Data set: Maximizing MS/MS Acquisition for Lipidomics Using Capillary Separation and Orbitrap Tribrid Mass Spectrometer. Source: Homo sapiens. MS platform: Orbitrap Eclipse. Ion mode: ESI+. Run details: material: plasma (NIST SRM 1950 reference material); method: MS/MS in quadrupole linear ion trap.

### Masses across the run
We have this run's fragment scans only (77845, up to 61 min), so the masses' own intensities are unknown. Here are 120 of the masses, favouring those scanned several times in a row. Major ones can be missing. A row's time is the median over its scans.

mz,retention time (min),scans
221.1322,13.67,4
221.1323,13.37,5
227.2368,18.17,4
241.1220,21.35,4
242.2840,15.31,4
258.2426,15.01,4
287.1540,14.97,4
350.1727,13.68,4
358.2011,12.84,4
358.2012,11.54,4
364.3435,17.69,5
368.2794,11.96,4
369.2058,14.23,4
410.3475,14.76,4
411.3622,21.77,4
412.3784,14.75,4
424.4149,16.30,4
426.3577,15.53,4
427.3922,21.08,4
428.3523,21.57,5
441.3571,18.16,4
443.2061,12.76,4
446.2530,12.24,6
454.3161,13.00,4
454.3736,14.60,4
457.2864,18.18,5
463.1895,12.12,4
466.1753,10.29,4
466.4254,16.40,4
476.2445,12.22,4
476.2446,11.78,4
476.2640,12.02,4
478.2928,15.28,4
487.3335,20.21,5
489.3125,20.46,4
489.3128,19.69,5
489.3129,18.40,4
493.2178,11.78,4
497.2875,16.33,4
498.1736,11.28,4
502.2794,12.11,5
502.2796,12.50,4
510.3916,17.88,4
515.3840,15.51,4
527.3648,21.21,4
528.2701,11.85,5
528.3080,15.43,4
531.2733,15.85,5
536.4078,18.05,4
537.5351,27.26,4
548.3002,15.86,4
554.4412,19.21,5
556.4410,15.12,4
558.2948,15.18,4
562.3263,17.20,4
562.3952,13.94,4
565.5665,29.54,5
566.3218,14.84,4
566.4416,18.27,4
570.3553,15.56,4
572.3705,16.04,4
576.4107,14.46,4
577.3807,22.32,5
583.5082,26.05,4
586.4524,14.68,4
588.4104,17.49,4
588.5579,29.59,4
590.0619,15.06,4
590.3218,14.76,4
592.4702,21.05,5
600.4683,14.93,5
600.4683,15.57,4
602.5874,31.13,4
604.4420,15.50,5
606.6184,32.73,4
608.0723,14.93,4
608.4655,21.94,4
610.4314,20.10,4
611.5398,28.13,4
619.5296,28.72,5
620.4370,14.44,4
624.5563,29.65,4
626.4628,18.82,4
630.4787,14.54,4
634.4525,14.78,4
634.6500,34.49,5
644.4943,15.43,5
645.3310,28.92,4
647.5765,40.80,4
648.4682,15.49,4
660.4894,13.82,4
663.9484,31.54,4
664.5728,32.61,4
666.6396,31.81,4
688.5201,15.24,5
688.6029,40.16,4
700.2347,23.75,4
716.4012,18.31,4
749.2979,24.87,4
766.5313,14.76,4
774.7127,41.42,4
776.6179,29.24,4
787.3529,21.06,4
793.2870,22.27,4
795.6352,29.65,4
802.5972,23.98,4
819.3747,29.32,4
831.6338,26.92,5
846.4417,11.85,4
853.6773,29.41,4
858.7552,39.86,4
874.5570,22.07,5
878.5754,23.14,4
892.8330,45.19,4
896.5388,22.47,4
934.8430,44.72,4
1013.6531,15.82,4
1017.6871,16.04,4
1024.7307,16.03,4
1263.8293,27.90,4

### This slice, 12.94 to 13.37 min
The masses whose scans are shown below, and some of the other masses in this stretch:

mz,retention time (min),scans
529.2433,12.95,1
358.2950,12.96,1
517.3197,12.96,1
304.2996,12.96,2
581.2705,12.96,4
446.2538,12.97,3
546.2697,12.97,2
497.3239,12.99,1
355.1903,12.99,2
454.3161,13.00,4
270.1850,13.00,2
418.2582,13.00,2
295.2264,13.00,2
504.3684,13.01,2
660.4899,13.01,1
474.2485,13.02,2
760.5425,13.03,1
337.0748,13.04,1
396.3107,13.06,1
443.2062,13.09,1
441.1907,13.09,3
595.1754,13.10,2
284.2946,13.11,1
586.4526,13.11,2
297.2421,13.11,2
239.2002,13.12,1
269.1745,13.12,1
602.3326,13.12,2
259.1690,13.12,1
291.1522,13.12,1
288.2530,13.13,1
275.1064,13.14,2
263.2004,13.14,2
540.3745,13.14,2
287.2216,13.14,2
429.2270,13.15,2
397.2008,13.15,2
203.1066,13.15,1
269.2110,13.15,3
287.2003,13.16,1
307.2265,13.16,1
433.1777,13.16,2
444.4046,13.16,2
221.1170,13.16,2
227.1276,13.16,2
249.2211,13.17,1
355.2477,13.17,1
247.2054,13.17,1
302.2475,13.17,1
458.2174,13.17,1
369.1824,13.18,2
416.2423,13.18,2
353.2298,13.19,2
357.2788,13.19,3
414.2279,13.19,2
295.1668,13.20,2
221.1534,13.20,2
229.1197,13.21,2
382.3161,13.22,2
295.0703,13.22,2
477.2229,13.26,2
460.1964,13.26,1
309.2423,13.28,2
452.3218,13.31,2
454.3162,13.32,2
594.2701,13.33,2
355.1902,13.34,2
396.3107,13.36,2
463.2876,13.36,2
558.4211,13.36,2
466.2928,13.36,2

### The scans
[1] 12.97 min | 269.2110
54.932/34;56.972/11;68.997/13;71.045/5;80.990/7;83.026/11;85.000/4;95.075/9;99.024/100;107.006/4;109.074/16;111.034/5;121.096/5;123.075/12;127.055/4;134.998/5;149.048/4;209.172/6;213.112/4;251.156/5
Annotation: The ion is C16H29O3+. This scan alone may not settle the call.

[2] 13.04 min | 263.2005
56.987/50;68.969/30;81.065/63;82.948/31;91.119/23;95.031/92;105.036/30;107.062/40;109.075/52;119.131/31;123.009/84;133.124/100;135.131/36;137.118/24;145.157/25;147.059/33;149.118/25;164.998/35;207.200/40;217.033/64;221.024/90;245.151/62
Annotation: Tentative composition C17H27O2+. Much of the strong signal is not assigned to this ion.

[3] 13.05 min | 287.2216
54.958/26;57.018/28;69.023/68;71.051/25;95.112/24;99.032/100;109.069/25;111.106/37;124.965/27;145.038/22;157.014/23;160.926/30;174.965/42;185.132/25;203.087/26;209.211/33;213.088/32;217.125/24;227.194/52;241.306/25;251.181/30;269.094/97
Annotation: Tentative composition C16H31O4+. Much of the strong signal is not assigned to this ion.

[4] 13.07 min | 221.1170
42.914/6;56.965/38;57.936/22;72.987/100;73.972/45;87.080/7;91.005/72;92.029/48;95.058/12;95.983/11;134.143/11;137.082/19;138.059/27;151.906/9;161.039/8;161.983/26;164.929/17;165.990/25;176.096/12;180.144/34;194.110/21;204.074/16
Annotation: The ion is C13H17O3+. This scan alone may not settle the call. Much of the strong signal is not assigned to this ion.

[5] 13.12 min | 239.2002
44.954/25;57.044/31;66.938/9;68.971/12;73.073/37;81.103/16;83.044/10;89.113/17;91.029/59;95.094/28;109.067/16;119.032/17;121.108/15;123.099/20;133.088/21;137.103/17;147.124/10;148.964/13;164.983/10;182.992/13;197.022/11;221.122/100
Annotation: Not annotated.

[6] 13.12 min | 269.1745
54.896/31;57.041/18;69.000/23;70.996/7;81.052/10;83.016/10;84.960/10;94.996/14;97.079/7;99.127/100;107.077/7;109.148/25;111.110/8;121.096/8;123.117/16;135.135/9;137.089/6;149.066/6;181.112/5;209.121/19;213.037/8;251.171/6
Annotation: Neutral losses: C6H10O4 to 123.117.

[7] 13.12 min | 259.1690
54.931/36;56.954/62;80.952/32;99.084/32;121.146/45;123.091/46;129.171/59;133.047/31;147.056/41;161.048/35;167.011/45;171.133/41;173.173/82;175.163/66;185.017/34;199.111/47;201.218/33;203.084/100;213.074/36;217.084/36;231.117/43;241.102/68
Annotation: No annotation.

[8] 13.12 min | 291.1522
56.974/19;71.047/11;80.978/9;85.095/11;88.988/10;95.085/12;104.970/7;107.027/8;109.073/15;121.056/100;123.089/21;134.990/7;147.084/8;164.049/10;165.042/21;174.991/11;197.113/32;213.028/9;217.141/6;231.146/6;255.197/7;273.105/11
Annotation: No annotation.

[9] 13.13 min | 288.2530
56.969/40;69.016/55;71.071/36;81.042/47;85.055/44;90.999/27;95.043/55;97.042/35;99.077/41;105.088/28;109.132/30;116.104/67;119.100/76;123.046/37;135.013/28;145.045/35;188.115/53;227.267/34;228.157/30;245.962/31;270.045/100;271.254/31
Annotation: Tentative composition C16H34NO3+.

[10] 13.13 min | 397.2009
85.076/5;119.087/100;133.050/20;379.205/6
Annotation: The ion is C24H29O5+. This scan alone may not settle the call. Much of the strong signal is not assigned to this ion.

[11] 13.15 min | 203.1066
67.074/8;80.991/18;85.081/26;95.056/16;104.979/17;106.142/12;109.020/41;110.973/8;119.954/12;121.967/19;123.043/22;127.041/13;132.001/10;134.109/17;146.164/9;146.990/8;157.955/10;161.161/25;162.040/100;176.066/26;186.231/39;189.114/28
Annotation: Tentative composition C13H15O2+. This ion alone may not settle the call. Much of the strong signal is not assigned to this ion.

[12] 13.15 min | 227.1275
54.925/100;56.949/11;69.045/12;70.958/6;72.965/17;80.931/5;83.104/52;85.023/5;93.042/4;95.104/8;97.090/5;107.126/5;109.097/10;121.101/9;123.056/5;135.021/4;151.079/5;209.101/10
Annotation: The ion is C12H19O4+. This scan alone may not settle the call. Much of the strong signal is not assigned to this ion.

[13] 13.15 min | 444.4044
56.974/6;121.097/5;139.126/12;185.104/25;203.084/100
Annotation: Tentative composition C26H54NO4+. This scan alone may not settle the call.

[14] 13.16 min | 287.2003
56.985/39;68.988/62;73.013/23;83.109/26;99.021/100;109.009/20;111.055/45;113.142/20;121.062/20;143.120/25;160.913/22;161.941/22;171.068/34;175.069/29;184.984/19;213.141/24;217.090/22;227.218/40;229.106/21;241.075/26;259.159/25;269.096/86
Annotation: Unassigned.

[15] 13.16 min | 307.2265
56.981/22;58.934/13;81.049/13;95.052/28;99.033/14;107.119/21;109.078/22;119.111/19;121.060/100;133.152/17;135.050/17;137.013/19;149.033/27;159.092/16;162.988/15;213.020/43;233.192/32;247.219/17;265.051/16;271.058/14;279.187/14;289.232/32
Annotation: Not annotated.

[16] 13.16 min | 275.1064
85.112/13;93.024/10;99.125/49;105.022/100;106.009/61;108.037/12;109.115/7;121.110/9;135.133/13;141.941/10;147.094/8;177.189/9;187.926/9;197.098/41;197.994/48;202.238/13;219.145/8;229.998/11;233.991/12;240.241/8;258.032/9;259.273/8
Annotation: The ion is C19H15O2+. This scan alone may not settle the call. Much of the strong signal is not assigned to this ion.

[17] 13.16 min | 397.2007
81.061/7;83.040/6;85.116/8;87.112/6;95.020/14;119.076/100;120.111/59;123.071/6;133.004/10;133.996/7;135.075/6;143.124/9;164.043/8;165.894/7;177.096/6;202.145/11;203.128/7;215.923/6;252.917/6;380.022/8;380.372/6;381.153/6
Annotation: The ion is C24H29O5+. This scan alone may not settle the call. Much of the strong signal is not assigned to this ion.

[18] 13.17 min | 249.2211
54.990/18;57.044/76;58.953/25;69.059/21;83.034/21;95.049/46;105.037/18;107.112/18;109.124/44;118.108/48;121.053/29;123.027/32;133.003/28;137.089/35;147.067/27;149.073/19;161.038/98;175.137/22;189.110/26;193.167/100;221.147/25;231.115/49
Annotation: Not annotated.

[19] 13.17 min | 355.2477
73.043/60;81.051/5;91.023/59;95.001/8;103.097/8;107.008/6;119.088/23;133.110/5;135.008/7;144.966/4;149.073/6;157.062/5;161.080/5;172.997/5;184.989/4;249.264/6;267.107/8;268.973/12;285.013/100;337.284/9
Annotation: Tentative composition C20H35O5+. The call may need more than this one scan. Much of the strong signal is not assigned to this ion.

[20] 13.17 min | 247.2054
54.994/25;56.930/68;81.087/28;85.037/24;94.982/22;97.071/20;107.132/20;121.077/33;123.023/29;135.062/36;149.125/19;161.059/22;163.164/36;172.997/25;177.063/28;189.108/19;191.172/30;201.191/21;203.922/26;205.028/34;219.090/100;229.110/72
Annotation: Unknown.

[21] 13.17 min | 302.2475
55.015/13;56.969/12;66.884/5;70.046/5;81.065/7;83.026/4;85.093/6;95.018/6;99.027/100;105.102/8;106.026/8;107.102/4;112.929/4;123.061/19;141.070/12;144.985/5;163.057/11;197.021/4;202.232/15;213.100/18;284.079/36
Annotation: Unknown.

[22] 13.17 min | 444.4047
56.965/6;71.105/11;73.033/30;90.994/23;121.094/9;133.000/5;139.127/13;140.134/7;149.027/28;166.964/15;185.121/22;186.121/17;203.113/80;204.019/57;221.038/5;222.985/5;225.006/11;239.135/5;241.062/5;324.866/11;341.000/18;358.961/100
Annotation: Tentative composition C26H54NO4+. Much of the strong signal is not assigned to this ion.

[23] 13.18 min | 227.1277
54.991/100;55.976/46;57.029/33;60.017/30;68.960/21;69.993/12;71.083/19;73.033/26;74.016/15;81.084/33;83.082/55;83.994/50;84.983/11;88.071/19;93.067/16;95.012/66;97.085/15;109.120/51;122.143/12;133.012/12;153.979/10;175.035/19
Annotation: Tentative composition C12H19O4+. Much of the strong signal is not assigned to this ion.

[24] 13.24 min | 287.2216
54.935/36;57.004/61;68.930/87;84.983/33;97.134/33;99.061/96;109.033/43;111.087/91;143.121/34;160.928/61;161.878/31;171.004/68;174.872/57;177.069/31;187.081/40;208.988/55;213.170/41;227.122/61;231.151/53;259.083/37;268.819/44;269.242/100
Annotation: Tentative composition C16H31O4+. Much of the strong signal is not assigned to this ion.

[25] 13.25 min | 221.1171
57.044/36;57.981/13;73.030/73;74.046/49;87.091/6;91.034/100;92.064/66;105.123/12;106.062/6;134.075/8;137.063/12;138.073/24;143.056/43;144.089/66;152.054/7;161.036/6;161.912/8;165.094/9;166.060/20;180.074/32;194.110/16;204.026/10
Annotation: The ion is C13H17O3+. This scan alone may not settle the call. Much of the strong signal is not assigned to this ion.

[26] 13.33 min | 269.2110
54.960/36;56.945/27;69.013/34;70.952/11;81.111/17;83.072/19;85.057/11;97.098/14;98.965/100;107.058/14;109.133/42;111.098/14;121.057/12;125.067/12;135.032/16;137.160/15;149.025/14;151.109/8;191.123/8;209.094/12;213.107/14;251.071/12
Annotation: The ion is C16H29O3+. This scan alone may not settle the call. Much of the strong signal is not assigned to this ion.

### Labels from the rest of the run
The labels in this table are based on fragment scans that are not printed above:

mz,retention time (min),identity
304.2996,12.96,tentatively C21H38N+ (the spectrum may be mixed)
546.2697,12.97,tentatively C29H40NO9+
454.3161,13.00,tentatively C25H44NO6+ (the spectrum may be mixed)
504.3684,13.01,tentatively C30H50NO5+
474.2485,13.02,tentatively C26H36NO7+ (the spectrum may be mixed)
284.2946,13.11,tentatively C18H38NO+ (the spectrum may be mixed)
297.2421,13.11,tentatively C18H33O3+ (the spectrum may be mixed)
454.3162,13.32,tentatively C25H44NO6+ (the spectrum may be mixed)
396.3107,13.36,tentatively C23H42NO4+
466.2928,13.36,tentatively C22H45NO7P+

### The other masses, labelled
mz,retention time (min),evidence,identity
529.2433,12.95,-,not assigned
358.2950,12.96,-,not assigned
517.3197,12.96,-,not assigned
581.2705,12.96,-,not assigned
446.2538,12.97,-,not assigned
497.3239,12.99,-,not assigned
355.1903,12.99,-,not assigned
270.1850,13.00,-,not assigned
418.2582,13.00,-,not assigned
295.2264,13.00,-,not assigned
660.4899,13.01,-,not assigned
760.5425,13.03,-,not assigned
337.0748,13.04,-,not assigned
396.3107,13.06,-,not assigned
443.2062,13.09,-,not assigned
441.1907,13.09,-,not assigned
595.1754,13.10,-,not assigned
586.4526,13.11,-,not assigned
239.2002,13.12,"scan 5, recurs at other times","not assigned (perhaps background, or a peak's tail)"
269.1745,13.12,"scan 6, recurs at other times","not assigned (perhaps background, or a peak's tail)"
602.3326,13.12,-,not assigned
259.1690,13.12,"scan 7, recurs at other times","not assigned (perhaps background, or a peak's tail)"
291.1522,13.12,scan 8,not assigned
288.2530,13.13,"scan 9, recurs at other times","tentatively C16H34NO3+ (perhaps background, or a peak's tail)"
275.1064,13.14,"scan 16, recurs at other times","probably C19H15O2+ (the spectrum may be mixed) (perhaps background, or a peak's tail)"
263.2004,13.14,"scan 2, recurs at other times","tentatively C17H27O2+ (the spectrum may be mixed) (perhaps background, or a peak's tail)"
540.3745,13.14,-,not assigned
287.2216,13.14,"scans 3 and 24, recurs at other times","tentatively C16H31O4+ (the spectrum may be mixed) (perhaps background, or a peak's tail)"
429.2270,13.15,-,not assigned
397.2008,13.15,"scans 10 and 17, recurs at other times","probably C24H29O5+ (the spectrum may be mixed) (perhaps background, or a peak's tail)"
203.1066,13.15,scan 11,tentatively C13H15O2+ (the spectrum may be mixed)
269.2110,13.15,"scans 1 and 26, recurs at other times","probably C16H29O3+ (perhaps background, or a peak's tail)"
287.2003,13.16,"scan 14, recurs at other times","not assigned (perhaps background, or a peak's tail)"
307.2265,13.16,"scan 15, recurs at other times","not assigned (perhaps background, or a peak's tail)"
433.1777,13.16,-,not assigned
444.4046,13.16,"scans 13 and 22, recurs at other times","tentatively C26H54NO4+ (perhaps background, or a peak's tail)"
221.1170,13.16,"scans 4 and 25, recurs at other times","probably C13H17O3+ (the spectrum may be mixed) (perhaps background, or a peak's tail)"
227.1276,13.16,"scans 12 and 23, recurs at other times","probably C12H19O4+ (the spectrum may be mixed) (perhaps background, or a peak's tail)"
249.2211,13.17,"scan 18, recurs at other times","not assigned (perhaps background, or a peak's tail)"
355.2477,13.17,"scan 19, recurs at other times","tentatively C20H35O5+ (the spectrum may be mixed) (perhaps background, or a peak's tail)"
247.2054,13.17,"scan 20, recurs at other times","not assigned (perhaps background, or a peak's tail)"
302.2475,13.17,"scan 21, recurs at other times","not assigned (perhaps background, or a peak's tail)"
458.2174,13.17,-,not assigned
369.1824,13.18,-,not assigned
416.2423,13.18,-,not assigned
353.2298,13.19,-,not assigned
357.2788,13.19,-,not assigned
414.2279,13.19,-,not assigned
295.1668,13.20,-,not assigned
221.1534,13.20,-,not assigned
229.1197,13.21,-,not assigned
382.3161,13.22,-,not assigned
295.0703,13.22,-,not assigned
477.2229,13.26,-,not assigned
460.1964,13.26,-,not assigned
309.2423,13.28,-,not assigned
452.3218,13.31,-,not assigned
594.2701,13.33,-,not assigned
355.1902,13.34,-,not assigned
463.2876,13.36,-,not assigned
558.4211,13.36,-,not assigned